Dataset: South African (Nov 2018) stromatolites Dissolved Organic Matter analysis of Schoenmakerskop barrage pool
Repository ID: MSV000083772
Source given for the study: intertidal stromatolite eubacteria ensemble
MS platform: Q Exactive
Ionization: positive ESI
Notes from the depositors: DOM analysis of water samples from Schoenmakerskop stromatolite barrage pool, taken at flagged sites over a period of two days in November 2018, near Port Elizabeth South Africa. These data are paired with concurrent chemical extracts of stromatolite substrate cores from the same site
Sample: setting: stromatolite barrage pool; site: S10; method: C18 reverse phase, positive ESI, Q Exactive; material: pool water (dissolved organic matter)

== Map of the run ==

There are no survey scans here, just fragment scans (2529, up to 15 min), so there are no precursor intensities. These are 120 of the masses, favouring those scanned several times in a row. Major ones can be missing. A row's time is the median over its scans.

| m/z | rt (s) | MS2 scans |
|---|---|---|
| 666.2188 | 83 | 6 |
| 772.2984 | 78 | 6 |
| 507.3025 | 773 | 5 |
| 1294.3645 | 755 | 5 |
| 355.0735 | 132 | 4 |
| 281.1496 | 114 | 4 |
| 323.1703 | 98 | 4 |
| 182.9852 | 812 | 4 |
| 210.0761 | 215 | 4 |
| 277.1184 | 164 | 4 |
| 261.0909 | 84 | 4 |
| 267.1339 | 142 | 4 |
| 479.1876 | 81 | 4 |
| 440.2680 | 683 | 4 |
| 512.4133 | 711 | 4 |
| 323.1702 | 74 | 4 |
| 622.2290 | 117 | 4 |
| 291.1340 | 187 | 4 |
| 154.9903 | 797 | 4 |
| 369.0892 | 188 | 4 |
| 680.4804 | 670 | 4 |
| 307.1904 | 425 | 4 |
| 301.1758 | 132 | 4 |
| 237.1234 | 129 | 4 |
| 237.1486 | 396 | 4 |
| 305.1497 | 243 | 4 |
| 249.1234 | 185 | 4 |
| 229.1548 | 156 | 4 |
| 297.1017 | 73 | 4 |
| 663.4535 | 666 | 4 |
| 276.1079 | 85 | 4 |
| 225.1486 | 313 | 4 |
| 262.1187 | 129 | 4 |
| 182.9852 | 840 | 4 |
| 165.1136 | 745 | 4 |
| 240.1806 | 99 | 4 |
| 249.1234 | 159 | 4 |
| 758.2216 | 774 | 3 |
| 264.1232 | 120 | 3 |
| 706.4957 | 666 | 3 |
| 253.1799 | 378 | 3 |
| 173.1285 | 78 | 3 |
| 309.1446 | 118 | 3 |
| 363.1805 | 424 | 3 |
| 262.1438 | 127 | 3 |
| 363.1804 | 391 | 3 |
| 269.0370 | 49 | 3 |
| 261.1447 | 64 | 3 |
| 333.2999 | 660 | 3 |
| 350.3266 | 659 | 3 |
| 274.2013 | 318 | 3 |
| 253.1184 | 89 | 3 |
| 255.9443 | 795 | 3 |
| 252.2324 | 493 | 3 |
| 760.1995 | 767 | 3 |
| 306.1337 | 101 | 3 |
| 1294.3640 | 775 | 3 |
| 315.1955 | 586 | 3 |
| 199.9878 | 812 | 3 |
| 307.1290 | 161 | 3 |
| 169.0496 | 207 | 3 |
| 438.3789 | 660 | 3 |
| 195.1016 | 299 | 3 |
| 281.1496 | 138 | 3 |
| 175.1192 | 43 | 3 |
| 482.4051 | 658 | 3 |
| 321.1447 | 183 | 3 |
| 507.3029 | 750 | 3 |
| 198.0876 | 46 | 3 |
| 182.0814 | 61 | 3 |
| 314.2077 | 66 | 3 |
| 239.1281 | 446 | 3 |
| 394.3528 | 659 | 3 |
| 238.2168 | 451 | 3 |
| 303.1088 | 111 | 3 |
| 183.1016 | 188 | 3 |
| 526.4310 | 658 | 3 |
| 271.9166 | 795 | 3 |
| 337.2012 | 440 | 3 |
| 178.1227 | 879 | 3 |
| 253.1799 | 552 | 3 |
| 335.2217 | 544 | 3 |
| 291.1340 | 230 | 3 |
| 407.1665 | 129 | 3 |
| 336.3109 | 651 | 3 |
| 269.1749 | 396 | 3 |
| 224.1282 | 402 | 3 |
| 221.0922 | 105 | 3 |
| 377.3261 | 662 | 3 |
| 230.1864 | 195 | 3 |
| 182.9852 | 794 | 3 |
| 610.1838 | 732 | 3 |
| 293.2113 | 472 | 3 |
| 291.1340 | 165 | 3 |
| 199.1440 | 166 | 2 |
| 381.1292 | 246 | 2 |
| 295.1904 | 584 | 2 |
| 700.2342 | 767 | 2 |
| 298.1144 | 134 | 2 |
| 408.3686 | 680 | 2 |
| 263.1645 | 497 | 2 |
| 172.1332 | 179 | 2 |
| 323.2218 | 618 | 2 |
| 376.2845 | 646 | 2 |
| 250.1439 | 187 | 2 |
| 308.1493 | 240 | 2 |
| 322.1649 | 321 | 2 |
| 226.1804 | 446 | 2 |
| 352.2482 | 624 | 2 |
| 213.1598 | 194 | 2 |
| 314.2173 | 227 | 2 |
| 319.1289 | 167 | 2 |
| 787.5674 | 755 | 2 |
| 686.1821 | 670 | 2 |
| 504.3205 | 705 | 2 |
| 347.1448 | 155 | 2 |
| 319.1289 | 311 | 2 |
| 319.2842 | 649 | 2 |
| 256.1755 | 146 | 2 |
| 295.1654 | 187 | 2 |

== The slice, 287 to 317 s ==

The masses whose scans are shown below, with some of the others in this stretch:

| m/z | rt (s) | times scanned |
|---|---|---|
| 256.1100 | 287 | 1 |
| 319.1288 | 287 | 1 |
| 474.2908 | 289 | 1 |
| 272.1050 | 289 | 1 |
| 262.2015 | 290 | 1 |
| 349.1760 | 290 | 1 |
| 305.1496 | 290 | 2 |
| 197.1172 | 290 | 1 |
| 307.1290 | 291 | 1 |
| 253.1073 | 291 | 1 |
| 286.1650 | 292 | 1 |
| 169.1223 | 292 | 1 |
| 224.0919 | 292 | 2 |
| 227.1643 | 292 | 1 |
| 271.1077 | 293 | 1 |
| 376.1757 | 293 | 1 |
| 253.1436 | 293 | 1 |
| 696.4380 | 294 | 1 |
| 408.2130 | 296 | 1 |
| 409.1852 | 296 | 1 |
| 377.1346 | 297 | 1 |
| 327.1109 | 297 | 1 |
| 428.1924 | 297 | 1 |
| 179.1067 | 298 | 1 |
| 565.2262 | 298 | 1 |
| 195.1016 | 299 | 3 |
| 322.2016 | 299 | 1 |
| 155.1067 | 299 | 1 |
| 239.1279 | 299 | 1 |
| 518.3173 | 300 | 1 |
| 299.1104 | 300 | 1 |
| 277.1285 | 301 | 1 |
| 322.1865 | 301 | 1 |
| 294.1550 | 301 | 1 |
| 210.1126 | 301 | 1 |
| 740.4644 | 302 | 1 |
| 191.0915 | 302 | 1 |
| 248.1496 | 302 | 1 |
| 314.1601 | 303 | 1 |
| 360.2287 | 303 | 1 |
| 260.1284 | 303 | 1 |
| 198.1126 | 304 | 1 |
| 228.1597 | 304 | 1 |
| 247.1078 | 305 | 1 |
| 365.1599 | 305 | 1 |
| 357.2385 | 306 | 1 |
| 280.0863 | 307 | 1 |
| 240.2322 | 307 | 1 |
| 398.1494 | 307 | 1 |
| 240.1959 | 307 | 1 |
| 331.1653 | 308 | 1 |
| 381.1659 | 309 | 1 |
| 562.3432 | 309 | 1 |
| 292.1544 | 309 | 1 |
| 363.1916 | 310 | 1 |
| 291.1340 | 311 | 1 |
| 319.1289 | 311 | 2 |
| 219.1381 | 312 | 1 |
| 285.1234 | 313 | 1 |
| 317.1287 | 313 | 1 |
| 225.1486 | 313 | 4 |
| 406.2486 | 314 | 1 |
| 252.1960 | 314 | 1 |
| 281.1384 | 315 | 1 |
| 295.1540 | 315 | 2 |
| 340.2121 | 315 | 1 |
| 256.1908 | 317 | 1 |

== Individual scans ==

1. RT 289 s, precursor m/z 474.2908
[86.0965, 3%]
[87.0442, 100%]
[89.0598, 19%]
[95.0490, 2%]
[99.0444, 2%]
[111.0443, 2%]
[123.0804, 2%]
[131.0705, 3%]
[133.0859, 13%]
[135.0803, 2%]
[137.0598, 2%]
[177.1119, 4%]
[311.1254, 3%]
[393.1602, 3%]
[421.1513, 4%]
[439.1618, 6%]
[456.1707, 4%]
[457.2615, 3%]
C20H44NO11+; most likely C20H40O11 as [M+NH4]+. No structure assigned. (p = 0.95).
Possible structures for C20H40O11 [M+NH4]+ (probability): CC(=O)OCCOCCOCCOCCOCCOCCOCCOCCOCCO (in silico) 0.23; none of these 0.77
Peak assignments: 133.0859 = C6H13O3+; 89.0598 = C4H9O2+; 87.0442 = C4H7O2+

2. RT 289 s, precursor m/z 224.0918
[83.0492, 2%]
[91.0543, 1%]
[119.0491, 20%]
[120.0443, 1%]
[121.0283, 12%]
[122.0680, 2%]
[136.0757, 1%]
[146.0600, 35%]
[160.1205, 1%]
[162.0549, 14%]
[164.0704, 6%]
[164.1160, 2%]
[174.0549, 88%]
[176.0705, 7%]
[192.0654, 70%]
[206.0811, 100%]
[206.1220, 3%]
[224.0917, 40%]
C11H14NO4+; most likely C11H13NO4 as [M+H]+. No structure assigned. (p = 0.95).
Possible structures for C11H13NO4 [M+H]+ (probability): COC(=O)C1=CNC2OCC3(O)C=CC1C23 0.23; COC(=O)C(CO)N=Cc1ccc(O)cc1 0.09; COC(=O)C(CO)N=Cc1ccccc1O 0.05; none of these 0.63
Peak assignments: 224.0917 = C11H14NO4+ (precursor); 206.0811 = C11H12NO3+ loss of H2O; 192.0654 = C10H10NO3+ loss of CH4O; 176.0705 = C10H10NO2+ loss of CH4O2; 174.0549 = C10H8NO2+; 164.0704 = C9H10NO2+ loss of C2H4O2; 162.0549 = C9H8NO2+ loss of C2H6O2; 146.0600 = C9H8NO+ loss of C2H6O3; 121.0283 = C7H5O2+; 119.0491 = C8H7O+

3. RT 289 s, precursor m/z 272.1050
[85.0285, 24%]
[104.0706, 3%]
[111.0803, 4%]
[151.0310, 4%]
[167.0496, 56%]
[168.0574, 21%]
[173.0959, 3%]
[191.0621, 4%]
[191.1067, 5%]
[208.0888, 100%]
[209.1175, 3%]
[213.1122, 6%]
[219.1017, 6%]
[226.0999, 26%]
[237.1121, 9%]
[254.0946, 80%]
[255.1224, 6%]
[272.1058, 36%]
C13H19ClNO3+; most likely C13H18ClNO3 as [M+H]+. No structure assigned. (p = 0.99).
Possible structures for C13H18ClNO3 [M+H]+ (probability): CCC(NC(C)C(O)c1ccc(Cl)cc1)C(=O)O 0.47; CCC(NCC(O)c1ccc(Cl)c(C)c1)C(=O)O 0.03; none of these 0.50
Peak assignments: 272.1058 = C13H19ClNO3+ (precursor); 254.0946 = C13H17ClNO2+ loss of H2O; 226.0999 = C12H17ClNO+ loss of CH2O2; 208.0888 = C12H15ClN+ loss of CH2O2 + H2O; 191.1067 = C12H15O2+ loss of CH4ClNO; 191.0621 = C12H12Cl+; 168.0574 = C9H11ClN+; 167.0496 = C9H10ClN+•; 111.0803 = C7H11O+; 85.0285 = C4H5O2+

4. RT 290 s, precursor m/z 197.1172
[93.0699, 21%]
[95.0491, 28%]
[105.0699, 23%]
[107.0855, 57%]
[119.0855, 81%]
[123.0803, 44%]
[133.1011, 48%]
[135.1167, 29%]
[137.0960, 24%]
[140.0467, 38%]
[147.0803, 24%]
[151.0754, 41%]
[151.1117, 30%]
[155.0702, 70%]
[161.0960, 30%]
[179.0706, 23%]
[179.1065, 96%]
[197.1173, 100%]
Likely Loliolide, CC1(C)CC(O)CC2(C)OC(=O)C=C12 or a close isomer (C11H16O3, [M+H]+). (p = 0.74).
Possible structures for C11H16O3 [M+H]+ (probability): Loliolide, CC1(C)CC(O)CC2(C)OC(=O)C=C12 0.39; none of these 0.61
Peak assignments: 197.1173 = C11H17O3+ (precursor); 179.1065 = C11H15O2+ loss of H2O; 161.0960 = C11H13O+ loss of 2 H2O; 155.0702 = C8H11O3+ loss of C3H6; 151.1117 = C10H15O+ loss of CH2O2; 151.0754 = C9H11O2+ loss of C2H6O; 147.0803 = C10H11O+; 140.0467 = C7H8O3+•; 137.0960 = C9H13O+ loss of C2H4O2; 135.1167 = C10H15+ loss of CH2O3; 133.1011 = C10H13+ loss of CH2O2 + H2O; 123.0803 = C8H11O+ loss of C3H6O2; 119.0855 = C9H11+ loss of C2H6O3; 107.0855 = C8H11+ loss of C3H6O3; 105.0699 = C8H9+ loss of C3H8O3; 95.0491 = C6H7O+; 93.0699 = C7H9+

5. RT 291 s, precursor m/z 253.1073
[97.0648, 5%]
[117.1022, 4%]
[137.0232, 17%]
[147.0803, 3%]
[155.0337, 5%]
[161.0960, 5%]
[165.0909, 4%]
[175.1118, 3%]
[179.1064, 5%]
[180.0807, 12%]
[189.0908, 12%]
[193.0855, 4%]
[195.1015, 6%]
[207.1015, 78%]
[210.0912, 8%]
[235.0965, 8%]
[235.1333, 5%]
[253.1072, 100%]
C13H17O5+; most likely C13H16O5 as [M+H]+. No structure assigned. (p = 0.81).
Peak assignments: 253.1072 = C13H17O5+ (precursor); 235.0965 = C13H15O4+ loss of H2O; 207.1015 = C12H15O3+ loss of CH2O2; 195.1015 = C11H15O3+ loss of C2H2O2; 193.0855 = C11H13O3+ loss of C2H4O2; 189.0908 = C12H13O2+ loss of CH2O2 + H2O; 179.1064 = C11H15O2+ loss of C2H2O3; 165.0909 = C10H13O2+ loss of C3H4O3; 161.0960 = C11H13O+ loss of C2H4O4; 155.0337 = C7H7O4+ loss of C6H10O; 147.0803 = C10H11O+; 137.0232 = C7H5O3+; 97.0648 = C6H9O+

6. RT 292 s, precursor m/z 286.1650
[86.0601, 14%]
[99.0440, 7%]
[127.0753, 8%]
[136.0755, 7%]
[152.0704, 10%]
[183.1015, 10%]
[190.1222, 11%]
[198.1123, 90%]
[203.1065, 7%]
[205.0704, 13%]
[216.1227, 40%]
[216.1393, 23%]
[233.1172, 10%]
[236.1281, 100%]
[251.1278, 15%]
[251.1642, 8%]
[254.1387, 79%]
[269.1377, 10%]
Ion formula C14H24NO5+; adduct and structure open. (p = 0.95).
Peak assignments: 269.1377 = C14H21O5+ loss of NH3; 254.1387 = C13H20NO4+ loss of CH4O; 251.1278 = C14H19O4+ loss of H2O + NH3; 236.1281 = C13H18NO3+; 233.1172 = C14H17O3+ loss of 2 H2O + NH3; 216.1227 = C10H18NO4+ loss of C4H6O; 203.1065 = C13H15O2+; 198.1123 = C10H16NO3+ loss of C4H8O2; 190.1222 = C12H16NO+; 183.1015 = C10H15O3+; 152.0704 = C8H10NO2+; 136.0755 = C8H10NO+; 127.0753 = C7H11O2+; 99.0440 = C5H7O2+; 86.0601 = C4H8NO+

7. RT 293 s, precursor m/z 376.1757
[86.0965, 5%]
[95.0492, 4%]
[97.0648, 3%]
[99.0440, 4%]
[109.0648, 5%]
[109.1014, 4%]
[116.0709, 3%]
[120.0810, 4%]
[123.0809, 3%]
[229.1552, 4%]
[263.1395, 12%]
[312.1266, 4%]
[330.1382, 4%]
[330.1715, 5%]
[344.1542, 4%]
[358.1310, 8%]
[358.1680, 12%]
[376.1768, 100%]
Best ion formula, uncertain: C20H26NO6+. This ion alone may not settle the call. (p = 0.53).
Peak assignments: 376.1768 = C20H26NO6+ (precursor); 123.0809 = C8H11O+; 120.0810 = C8H10N+; 116.0709 = C5H10NO2+; 109.1014 = C8H13+; 109.0648 = C7H9O+; 99.0440 = C5H7O2+; 97.0648 = C6H9O+; 95.0492 = C6H7O+; 86.0965 = C5H12N+

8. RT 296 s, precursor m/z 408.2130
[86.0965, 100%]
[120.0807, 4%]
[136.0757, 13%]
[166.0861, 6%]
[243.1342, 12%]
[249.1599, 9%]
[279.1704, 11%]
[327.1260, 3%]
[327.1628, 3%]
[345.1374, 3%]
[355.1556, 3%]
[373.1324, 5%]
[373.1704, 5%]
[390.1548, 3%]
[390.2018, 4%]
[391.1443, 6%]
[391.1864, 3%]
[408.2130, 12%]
C20H30N3O6+; most likely C20H29N3O6 as [M+H]+. No structure assigned. (p = 0.94).
Possible structures for C20H29N3O6 [M+H]+ (probability): CC(C)CC(NC(=O)CCC(N)C(=O)O)C(=O)NC(Cc1ccccc1)C(=O)O (in silico) 0.20; CCC(C)C(NC(=O)CCC(N)C(=O)O)C(=O)NC(Cc1ccccc1)C(=O)O 0.12; none of these 0.68
Peak assignments: 408.2130 = C20H30N3O6+ (precursor); 279.1704 = C15H23N2O3+; 249.1599 = C14H21N2O2+; 243.1342 = C11H19N2O4+; 166.0861 = C9H12NO2+; 136.0757 = C8H10NO+; 120.0807 = C8H10N+; 86.0965 = C5H12N+

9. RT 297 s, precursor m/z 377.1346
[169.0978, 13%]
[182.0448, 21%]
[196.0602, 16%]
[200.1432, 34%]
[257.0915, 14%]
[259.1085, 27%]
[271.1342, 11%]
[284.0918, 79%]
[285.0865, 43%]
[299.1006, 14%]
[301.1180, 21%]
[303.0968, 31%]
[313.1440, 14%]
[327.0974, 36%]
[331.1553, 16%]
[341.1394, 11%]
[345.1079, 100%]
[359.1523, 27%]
C18H21N2O7+; most likely C18H20N2O7 as [M+H]+. No structure assigned. (p = 0.94).
Possible structures for C18H20N2O7 [M+H]+ (probability): COC(=O)C1=C(C)NC(C)=C(C(=O)OC)C1c1ccc(OC)c([N+](=O)[O-])c1 0.10; none of these 0.90
Peak assignments: 345.1079 = C17H17N2O6+ loss of CH4O; 327.0974 = C17H15N2O5+; 303.0968 = C15H15N2O5+ loss of C3H6O2; 301.1180 = C16H17N2O4+ loss of C2H4O3; 299.1006 = C13H17NO7+•; 285.0865 = C15H13N2O4+ loss of C3H8O3; 284.0918 = C16H14NO4+ loss of C2H7NO3; 259.1085 = C14H15N2O3+; 257.0915 = C14H13N2O3+; 200.1432 = C14H18N+; 196.0602 = C9H10NO4+; 182.0448 = C8H8NO4+; 169.0978 = C8H13N2O2+

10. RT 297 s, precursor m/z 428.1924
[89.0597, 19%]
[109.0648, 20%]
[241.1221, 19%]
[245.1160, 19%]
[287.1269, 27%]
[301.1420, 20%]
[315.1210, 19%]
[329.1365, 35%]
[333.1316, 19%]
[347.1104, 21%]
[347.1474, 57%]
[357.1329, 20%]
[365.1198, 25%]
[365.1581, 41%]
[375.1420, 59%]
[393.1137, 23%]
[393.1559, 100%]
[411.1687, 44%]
C20H30NO9+; most likely C20H26O9 as [M+NH4]+. No structure assigned.

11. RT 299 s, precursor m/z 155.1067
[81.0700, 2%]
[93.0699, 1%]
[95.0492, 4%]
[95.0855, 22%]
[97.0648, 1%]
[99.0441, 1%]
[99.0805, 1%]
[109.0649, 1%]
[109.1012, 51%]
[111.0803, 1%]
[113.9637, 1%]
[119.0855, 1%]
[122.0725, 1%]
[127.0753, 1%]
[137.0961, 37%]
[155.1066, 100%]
C9H15O2+; most likely C9H14O2 as [M+H]+. No structure assigned. (p = 0.97).
Possible structures for C9H14O2 [M+H]+ (probability): 2-nonen-4-olide, CCCCCC1C=CC(=O)O1 0.43; 2-butan-2-yl-2,3-dihydropyran-6-one, CCC(C)C1CC=CC(=O)O1 0.05; 2-butyl-3-methyl-2H-furan-5-one, CCCCC1OC(=O)C=C1C 0.03; none of these 0.49
Peak assignments: 155.1066 = C9H15O2+ (precursor); 137.0961 = C9H13O+ loss of H2O; 109.1012 = C8H13+ loss of CH2O2; 95.0855 = C7H11+ loss of C2H4O2; 95.0492 = C6H7O+ loss of C3H8O

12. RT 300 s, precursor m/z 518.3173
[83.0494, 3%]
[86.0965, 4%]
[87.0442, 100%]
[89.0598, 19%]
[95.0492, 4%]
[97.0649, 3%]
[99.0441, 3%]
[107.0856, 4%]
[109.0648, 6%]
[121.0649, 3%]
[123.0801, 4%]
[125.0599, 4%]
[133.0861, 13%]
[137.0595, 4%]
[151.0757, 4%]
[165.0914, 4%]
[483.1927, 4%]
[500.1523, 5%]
C22H48NO12+; most likely C22H44O12 as [M+NH4]+. No structure assigned. (p = 0.90).
Possible structures for C22H44O12 [M+NH4]+ (probability): CC(=O)OCCOCCOCCOCCOCCOCCOCCOCCOCCOCCO (in silico) 0.21; COC(=O)CCOCCOCCOCCOCCOCCOCCOCCOCCOCCO 0.03; none of these 0.76
Peak assignments: 165.0914 = C10H13O2+; 133.0861 = C6H13O3+; 109.0648 = C7H9O+; 89.0598 = C4H9O2+; 87.0442 = C4H7O2+

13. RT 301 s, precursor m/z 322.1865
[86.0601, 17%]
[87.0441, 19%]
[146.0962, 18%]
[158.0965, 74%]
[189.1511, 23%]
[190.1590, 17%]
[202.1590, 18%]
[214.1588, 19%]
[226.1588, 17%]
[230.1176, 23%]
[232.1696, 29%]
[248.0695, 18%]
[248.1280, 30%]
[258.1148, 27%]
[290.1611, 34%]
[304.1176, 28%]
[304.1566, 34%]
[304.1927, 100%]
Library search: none. No formula scored well. Losses from the precursor: CH4O to 290.1611. Small ions: 87.0441 C4H7O2+, 86.0601 C4H8NO+.

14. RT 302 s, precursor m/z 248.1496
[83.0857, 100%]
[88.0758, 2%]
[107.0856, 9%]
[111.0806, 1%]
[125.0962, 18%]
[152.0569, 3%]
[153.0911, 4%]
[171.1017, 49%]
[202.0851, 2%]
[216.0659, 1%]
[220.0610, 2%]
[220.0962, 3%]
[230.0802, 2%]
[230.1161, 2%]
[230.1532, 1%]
C11H22NO5+; most likely C11H18O5 as [M+NH4]+. No structure assigned. (p = 0.91).
Peak assignments: 171.1017 = C9H15O3+ loss of C2H7NO2; 153.0911 = C9H13O2+; 125.0962 = C8H13O+; 107.0856 = C8H11+; 83.0857 = C6H11+

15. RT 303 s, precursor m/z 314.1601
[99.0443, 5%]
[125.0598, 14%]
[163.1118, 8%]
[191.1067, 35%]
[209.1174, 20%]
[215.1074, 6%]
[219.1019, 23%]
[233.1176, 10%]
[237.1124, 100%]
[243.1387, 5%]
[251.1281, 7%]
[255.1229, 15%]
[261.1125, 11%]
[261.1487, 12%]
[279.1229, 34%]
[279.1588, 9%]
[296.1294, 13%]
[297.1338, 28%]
C15H24NO6+; most likely C15H20O6 as [M+NH4]+. No structure assigned. (p = 1.00).
Peak assignments: 297.1338 = C15H21O6+ loss of NH3; 279.1229 = C15H19O5+ loss of H2O + NH3; 261.1125 = C15H17O4+ loss of 2 H2O + NH3; 255.1229 = C13H19O5+ loss of C2H5NO; 251.1281 = C14H19O4+ loss of CH5NO2; 237.1124 = C13H17O4+ loss of C2H7NO2; 233.1176 = C14H17O3+; 219.1019 = C13H15O3+; 215.1074 = C14H15O2+; 209.1174 = C12H17O3+; 191.1067 = C12H15O2+; 163.1118 = C11H15O+; 125.0598 = C7H9O2+; 99.0443 = C5H7O2+

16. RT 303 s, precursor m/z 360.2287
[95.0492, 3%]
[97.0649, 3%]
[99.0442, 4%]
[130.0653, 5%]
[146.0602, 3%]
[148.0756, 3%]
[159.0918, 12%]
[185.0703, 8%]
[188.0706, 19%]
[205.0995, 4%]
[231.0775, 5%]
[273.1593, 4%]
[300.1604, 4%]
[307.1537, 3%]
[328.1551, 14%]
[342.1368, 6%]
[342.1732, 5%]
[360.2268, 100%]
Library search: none. No formula scored well. Small ions: 159.0918 C10H11N2+, 130.0653 C9H8N+, 99.0442 C5H7O2+, 97.0649 C6H9O+, 95.0492 C6H7O+. Often a marker: 159.0918 (tryptophan immonium), 130.0653 (indole methylene); isomers are possible.

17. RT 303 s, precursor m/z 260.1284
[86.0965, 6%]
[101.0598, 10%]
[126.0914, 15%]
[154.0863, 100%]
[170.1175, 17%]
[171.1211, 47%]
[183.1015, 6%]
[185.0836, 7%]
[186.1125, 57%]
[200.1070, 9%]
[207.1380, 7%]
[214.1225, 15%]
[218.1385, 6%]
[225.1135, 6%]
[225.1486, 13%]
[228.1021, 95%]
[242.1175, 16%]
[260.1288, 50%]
Ion formula C15H18NO3+; adduct and structure open. (p = 0.98).
Peak assignments: 260.1288 = C15H18NO3+ (precursor); 242.1175 = C15H16NO2+ loss of H2O; 228.1021 = C14H14NO2+ loss of CH4O; 214.1225 = C14H16NO+ loss of CH2O2; 200.1070 = C13H14NO+ loss of C2H4O2; 183.1015 = C10H15O3+ loss of C5H3N; 154.0863 = C8H12NO2+; 126.0914 = C7H12NO+; 101.0598 = C5H9O2+; 86.0965 = C5H12N+

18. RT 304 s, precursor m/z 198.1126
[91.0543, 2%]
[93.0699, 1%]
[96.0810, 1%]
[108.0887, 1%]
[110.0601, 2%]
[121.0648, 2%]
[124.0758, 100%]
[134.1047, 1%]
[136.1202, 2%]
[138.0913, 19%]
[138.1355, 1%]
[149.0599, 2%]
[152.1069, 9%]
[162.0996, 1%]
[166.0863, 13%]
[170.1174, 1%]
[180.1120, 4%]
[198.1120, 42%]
C10H16NO3+; most likely C10H15NO3 as [M+H]+. No structure assigned. (p = 0.73).
Peak assignments: 198.1120 = C10H16NO3+ (precursor); 166.0863 = C9H12NO2+ loss of CH4O; 152.1069 = C9H14NO+ loss of CH2O2; 138.0913 = C8H12NO+ loss of C2H4O2; 124.0758 = C7H10NO+ loss of C3H6O2

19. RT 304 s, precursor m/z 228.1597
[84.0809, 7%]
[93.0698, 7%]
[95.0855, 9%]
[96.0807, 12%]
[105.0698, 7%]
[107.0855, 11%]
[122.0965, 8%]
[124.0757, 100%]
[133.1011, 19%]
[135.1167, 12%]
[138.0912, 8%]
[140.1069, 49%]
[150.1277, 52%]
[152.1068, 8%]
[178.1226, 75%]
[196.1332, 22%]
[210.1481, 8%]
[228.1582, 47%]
Ion formula C12H22NO3+; adduct and structure open. (p = 0.99).
Peak assignments: 228.1582 = C12H22NO3+ (precursor); 210.1481 = C12H20NO2+ loss of H2O; 196.1332 = C11H18NO2+ loss of CH4O; 178.1226 = C11H16NO+; 152.1068 = C9H14NO+ loss of C3H8O2; 150.1277 = C10H16N+ loss of C2H6O3; 140.1069 = C8H14NO+ loss of C4H8O2; 138.0912 = C8H12NO+ loss of C4H10O2; 135.1167 = C10H15+ loss of C2H7NO3; 133.1011 = C10H13+; 124.0757 = C7H10NO+; 122.0965 = C8H12N+; 107.0855 = C8H11+; 105.0698 = C8H9+; 96.0807 = C6H10N+; 95.0855 = C7H11+; 93.0698 = C7H9+; 84.0809 = C5H10N+

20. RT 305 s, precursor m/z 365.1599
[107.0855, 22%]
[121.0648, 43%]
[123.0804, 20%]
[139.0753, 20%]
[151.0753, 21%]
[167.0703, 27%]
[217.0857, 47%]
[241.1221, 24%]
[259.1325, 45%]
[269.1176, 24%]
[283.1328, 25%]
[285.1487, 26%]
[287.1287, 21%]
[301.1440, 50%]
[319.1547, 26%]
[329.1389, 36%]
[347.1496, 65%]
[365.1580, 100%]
Ion formula C19H25O7+; adduct and structure open. (p = 1.00).
Peak assignments: 365.1580 = C19H25O7+ (precursor); 347.1496 = C19H23O6+ loss of H2O; 329.1389 = C19H21O5+ loss of 2 H2O; 319.1547 = C18H23O5+ loss of CH2O2; 301.1440 = C18H21O4+ loss of CH2O2 + H2O; 285.1487 = C18H21O3+ loss of CH4O4; 283.1328 = C18H19O3+; 269.1176 = C17H17O3+; 259.1325 = C16H19O3+; 241.1221 = C16H17O2+; 217.0857 = C13H13O3+; 167.0703 = C9H11O3+; 151.0753 = C9H11O2+; 139.0753 = C8H11O2+; 123.0804 = C8H11O+; 121.0648 = C8H9O+; 107.0855 = C8H11+

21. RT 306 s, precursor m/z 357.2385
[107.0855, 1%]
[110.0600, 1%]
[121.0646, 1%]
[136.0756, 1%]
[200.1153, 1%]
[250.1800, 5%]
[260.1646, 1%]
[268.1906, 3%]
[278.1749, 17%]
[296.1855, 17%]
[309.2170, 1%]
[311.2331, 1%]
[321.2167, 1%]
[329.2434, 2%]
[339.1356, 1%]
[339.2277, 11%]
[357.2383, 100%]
Ion formula C18H33N2O5+; adduct and structure open. (p = 1.00).
Peak assignments: 357.2383 = C18H33N2O5+ (precursor); 339.2277 = C18H31N2O4+ loss of H2O; 329.2434 = C17H33N2O4+ loss of CO; 321.2167 = C18H29N2O3+ loss of 2 H2O; 296.1855 = C16H26NO4+ loss of C2H7NO; 278.1749 = C16H24NO3+; 268.1906 = C15H26NO3+ loss of C3H7NO2; 260.1646 = C16H22NO2+; 250.1800 = C15H24NO2+; 136.0756 = C8H10NO+

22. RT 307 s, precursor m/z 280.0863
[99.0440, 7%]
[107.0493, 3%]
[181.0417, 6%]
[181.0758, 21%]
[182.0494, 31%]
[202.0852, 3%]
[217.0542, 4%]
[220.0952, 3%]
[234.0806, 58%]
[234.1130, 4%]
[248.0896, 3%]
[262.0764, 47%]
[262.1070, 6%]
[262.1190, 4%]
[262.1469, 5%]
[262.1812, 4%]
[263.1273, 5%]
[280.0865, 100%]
C11H14N5O2S+; most likely C11H13N5O2S as [M+H]+. No structure assigned. (p = 0.93). Class: Imidazopyrimidines.
Possible structures for C11H13N5O2S [M+H]+ (probability): CSc1nc(NCC=C(C)C(=O)O)c2[nH]cnc2n1 (in silico) 0.22; none of these 0.78
Peak assignments: 280.0865 = C11H14N5O2S+ (precursor); 262.0764 = C11H12N5OS+ loss of H2O; 234.0806 = C10H12N5S+ loss of CH2O2; 217.0542 = C10H9N4S+ loss of CH5NO2; 182.0494 = C6H8N5S+ loss of C5H6O2; 181.0417 = C6H7N5S+•; 107.0493 = C7H7O+; 99.0440 = C5H7O2+

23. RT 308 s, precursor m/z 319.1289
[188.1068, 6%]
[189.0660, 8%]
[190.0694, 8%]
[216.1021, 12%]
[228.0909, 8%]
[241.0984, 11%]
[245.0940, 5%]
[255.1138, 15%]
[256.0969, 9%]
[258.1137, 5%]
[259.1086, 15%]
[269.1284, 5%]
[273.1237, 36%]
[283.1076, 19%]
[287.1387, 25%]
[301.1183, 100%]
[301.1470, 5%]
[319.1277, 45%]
C16H19N2O5+; most likely C16H18N2O5 as [M+H]+. No structure assigned. (p = 0.88).
Peak assignments: 319.1277 = C16H19N2O5+ (precursor); 301.1183 = C16H17N2O4+ loss of H2O; 283.1076 = C16H15N2O3+ loss of 2 H2O; 273.1237 = C15H17N2O3+ loss of CH2O2; 256.0969 = C15H14NO3+ loss of CH5NO2; 216.1021 = C13H14NO2+; 189.0660 = C10H9N2O2+; 188.1068 = C12H14NO+

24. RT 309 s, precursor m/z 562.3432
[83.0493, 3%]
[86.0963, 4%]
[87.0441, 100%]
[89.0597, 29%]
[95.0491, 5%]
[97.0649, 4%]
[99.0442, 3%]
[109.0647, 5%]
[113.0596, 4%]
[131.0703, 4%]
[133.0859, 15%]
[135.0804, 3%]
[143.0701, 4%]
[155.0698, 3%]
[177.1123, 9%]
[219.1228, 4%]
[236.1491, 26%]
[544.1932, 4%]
Ion formula C24H52NO13+; adduct and structure open. (p = 1.00).
Peak assignments: 236.1491 = C10H22NO5+; 219.1228 = C10H19O5+; 177.1123 = C8H17O4+; 143.0701 = C7H11O3+; 133.0859 = C6H13O3+; 131.0703 = C6H11O3+; 109.0647 = C7H9O+; 95.0491 = C6H7O+; 89.0597 = C4H9O2+; 87.0441 = C4H7O2+

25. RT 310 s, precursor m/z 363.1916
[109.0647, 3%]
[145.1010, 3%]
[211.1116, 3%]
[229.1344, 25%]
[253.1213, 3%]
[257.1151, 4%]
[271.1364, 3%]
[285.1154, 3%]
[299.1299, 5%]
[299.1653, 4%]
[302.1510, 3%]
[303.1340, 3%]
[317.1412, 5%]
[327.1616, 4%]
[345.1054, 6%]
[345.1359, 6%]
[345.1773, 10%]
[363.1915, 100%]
Best ion formula, uncertain: C19H27N2O5+. This ion alone may not settle the call.

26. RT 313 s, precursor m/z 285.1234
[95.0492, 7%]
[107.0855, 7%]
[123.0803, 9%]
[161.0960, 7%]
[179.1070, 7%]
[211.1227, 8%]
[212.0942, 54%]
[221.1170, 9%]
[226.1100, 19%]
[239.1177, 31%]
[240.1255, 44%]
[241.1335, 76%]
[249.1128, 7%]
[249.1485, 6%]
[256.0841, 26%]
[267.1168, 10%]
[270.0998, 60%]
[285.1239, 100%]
Ion formula C16H17N2O3+; adduct and structure open. (p = 1.00).
Peak assignments: 285.1239 = C16H17N2O3+ (precursor); 270.0998 = C15H14N2O3+•; 256.0841 = C14H12N2O3+•; 241.1335 = C15H17N2O+ loss of CO2; 240.1255 = C15H16N2O+•; 239.1177 = C15H15N2O+ loss of CH2O2; 226.1100 = C14H14N2O+•; 212.0942 = C13H12N2O+•; 211.1227 = C14H15N2+ loss of C2H2O3; 161.0960 = C11H13O+; 123.0803 = C8H11O+; 107.0855 = C8H11+; 95.0492 = C6H7O+

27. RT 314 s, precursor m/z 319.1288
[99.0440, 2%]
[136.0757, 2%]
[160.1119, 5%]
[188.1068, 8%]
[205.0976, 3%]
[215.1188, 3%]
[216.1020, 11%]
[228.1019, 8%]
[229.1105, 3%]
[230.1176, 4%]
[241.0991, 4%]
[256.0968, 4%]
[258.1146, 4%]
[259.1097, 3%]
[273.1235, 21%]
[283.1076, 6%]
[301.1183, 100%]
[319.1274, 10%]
Ion formula C16H19N2O5+; adduct and structure open. (p = 0.98).
Possible structures for C16H18N2O5 [M+H]+ (probability): C=CC1=C(C)C(O)(C=C2NC(=O)C(CCC(=O)O)=C2C)NC1=O 0.07; C=CC1=C(C)C(=O)NC1(O)C=C1NC(=O)C(CCC(=O)O)=C1C 0.06; none of these 0.87
Peak assignments: 319.1274 = C16H19N2O5+ (precursor); 301.1183 = C16H17N2O4+ loss of H2O; 283.1076 = C16H15N2O3+ loss of 2 H2O; 273.1235 = C15H17N2O3+ loss of CH2O2; 228.1019 = C14H14NO2+ loss of C2H5NO3; 216.1020 = C13H14NO2+; 188.1068 = C12H14NO+; 160.1119 = C11H14N+

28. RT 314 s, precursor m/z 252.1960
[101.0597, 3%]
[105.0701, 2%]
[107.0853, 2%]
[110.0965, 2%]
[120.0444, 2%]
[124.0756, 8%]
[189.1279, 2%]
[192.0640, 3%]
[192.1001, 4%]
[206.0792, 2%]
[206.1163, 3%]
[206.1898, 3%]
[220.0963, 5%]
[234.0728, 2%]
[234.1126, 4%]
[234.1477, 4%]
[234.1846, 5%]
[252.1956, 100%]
Ion formula C15H26NO2+; adduct and structure open. (p = 0.98).
Peak assignments: 252.1956 = C15H26NO2+ (precursor); 234.1846 = C15H24NO+ loss of H2O; 206.1898 = C14H24N+ loss of CH2O2; 189.1279 = C13H17O+; 124.0756 = C7H10NO+; 120.0444 = C7H6NO+; 110.0965 = C7H12N+; 107.0853 = C8H11+; 105.0701 = C8H9+; 101.0597 = C5H9O2+

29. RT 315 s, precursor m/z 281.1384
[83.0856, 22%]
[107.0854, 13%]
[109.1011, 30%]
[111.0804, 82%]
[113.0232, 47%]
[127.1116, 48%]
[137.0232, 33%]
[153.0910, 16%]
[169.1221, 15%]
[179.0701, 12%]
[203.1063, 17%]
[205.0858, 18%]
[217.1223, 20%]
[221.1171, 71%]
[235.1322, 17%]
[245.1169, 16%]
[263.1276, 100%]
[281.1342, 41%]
C15H21O5+; most likely C15H20O5 as [M+H]+. No structure assigned. (p = 0.94).
Peak assignments: 263.1276 = C15H19O4+ loss of H2O; 245.1169 = C15H17O3+ loss of 2 H2O; 235.1322 = C14H19O3+ loss of CH2O2; 221.1171 = C13H17O3+ loss of C2H4O2; 217.1223 = C14H17O2+ loss of CH2O2 + H2O; 205.0858 = C12H13O3+ loss of C3H8O2; 203.1063 = C13H15O2+ loss of C2H6O3; 179.0701 = C10H11O3+; 169.1221 = C10H17O2+; 153.0910 = C9H13O2+; 137.0232 = C7H5O3+; 127.1116 = C8H15O+; 113.0232 = C5H5O3+; 111.0804 = C7H11O+; 109.1011 = C8H13+; 107.0854 = C8H11+; 83.0856 = C6H11+

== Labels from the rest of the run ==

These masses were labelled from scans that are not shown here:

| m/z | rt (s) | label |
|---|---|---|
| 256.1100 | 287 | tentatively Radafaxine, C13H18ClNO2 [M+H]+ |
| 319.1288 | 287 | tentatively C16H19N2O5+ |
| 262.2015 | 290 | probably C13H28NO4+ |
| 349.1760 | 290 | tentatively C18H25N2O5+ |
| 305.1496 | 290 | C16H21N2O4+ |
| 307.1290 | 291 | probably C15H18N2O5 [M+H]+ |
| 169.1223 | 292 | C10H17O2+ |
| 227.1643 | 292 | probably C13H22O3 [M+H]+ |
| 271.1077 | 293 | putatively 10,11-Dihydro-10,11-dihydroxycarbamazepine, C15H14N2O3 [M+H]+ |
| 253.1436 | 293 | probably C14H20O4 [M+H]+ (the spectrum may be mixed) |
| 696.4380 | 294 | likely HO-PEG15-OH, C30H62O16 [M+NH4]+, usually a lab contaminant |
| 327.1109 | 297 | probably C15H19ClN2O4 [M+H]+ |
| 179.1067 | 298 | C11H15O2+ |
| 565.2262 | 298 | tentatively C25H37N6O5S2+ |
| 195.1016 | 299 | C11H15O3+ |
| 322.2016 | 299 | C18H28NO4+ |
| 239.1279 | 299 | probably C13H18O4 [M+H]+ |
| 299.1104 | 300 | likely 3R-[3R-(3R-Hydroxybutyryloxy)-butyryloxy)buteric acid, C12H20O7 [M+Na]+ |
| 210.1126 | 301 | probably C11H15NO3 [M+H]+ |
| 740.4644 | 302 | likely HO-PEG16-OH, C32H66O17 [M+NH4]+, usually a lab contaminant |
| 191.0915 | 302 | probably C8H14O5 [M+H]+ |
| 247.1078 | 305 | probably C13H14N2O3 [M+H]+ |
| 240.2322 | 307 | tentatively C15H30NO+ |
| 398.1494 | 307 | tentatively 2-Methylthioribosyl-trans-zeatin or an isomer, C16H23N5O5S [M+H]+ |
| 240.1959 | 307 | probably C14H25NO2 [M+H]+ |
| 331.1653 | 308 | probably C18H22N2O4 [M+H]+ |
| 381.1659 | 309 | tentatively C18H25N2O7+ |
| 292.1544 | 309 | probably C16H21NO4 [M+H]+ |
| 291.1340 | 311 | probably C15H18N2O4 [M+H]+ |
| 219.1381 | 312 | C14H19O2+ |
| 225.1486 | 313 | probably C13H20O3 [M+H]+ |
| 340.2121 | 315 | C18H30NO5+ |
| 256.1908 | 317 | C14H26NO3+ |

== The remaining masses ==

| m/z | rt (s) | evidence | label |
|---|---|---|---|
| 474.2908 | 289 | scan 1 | probably C20H40O11 [M+NH4]+ |
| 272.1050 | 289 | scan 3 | probably C13H18ClNO3 [M+H]+ |
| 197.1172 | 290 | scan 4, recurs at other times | likely Loliolide or an isomer, C11H16O3 [M+H]+ (perhaps background, or a peak's tail) |
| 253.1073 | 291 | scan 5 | probably C13H16O5 [M+H]+ |
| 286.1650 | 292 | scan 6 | C14H24NO5+ |
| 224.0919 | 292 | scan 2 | probably C11H13NO4 [M+H]+ |
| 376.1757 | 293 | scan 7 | tentatively C20H26NO6+ |
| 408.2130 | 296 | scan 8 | probably C20H29N3O6 [M+H]+ |
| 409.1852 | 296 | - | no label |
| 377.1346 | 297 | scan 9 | probably C18H20N2O7 [M+H]+ |
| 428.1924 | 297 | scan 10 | probably C20H26O9 [M+NH4]+ |
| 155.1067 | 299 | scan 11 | probably C9H14O2 [M+H]+ |
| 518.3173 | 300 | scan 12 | probably C22H44O12 [M+NH4]+ |
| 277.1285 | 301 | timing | probably [M+H]+ of the molecule that gives 299.1104 (C12H20O7) |
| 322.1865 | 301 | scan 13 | no label |
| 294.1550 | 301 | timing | probably [M+NH4]+ of the molecule that gives 299.1104 (C12H20O7) |
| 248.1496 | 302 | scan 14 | probably C11H18O5 [M+NH4]+ |
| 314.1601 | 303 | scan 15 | probably C15H20O6 [M+NH4]+ |
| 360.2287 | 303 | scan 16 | no label |
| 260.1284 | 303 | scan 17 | C15H18NO3+ |
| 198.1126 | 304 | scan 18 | probably C10H15NO3 [M+H]+ |
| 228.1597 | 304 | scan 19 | C12H22NO3+ |
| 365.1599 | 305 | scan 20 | C19H25O7+ |
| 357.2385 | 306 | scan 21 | C18H33N2O5+ |
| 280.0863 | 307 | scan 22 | probably C11H13N5O2S [M+H]+ |
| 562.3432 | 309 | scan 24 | C24H52NO13+ |
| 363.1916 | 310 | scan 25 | tentatively C19H27N2O5+ |
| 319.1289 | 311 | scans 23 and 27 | probably C16H18N2O5 [M+H]+ |
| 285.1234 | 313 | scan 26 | C16H17N2O3+ |
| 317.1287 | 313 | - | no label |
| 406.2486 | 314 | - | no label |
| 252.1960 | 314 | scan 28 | C15H26NO2+ |
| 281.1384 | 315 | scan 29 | probably C15H20O5 [M+H]+ |
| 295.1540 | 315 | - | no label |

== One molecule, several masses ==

- At 300 s, 3 masses probably come from one molecule, likely 3R-[3R-(3R-Hydroxybutyryloxy)-butyryloxy)buteric acid (C12H20O7): 299.1104 [M+Na]+, 277.1285 [M+H]+ and 294.1550 [M+NH4]+.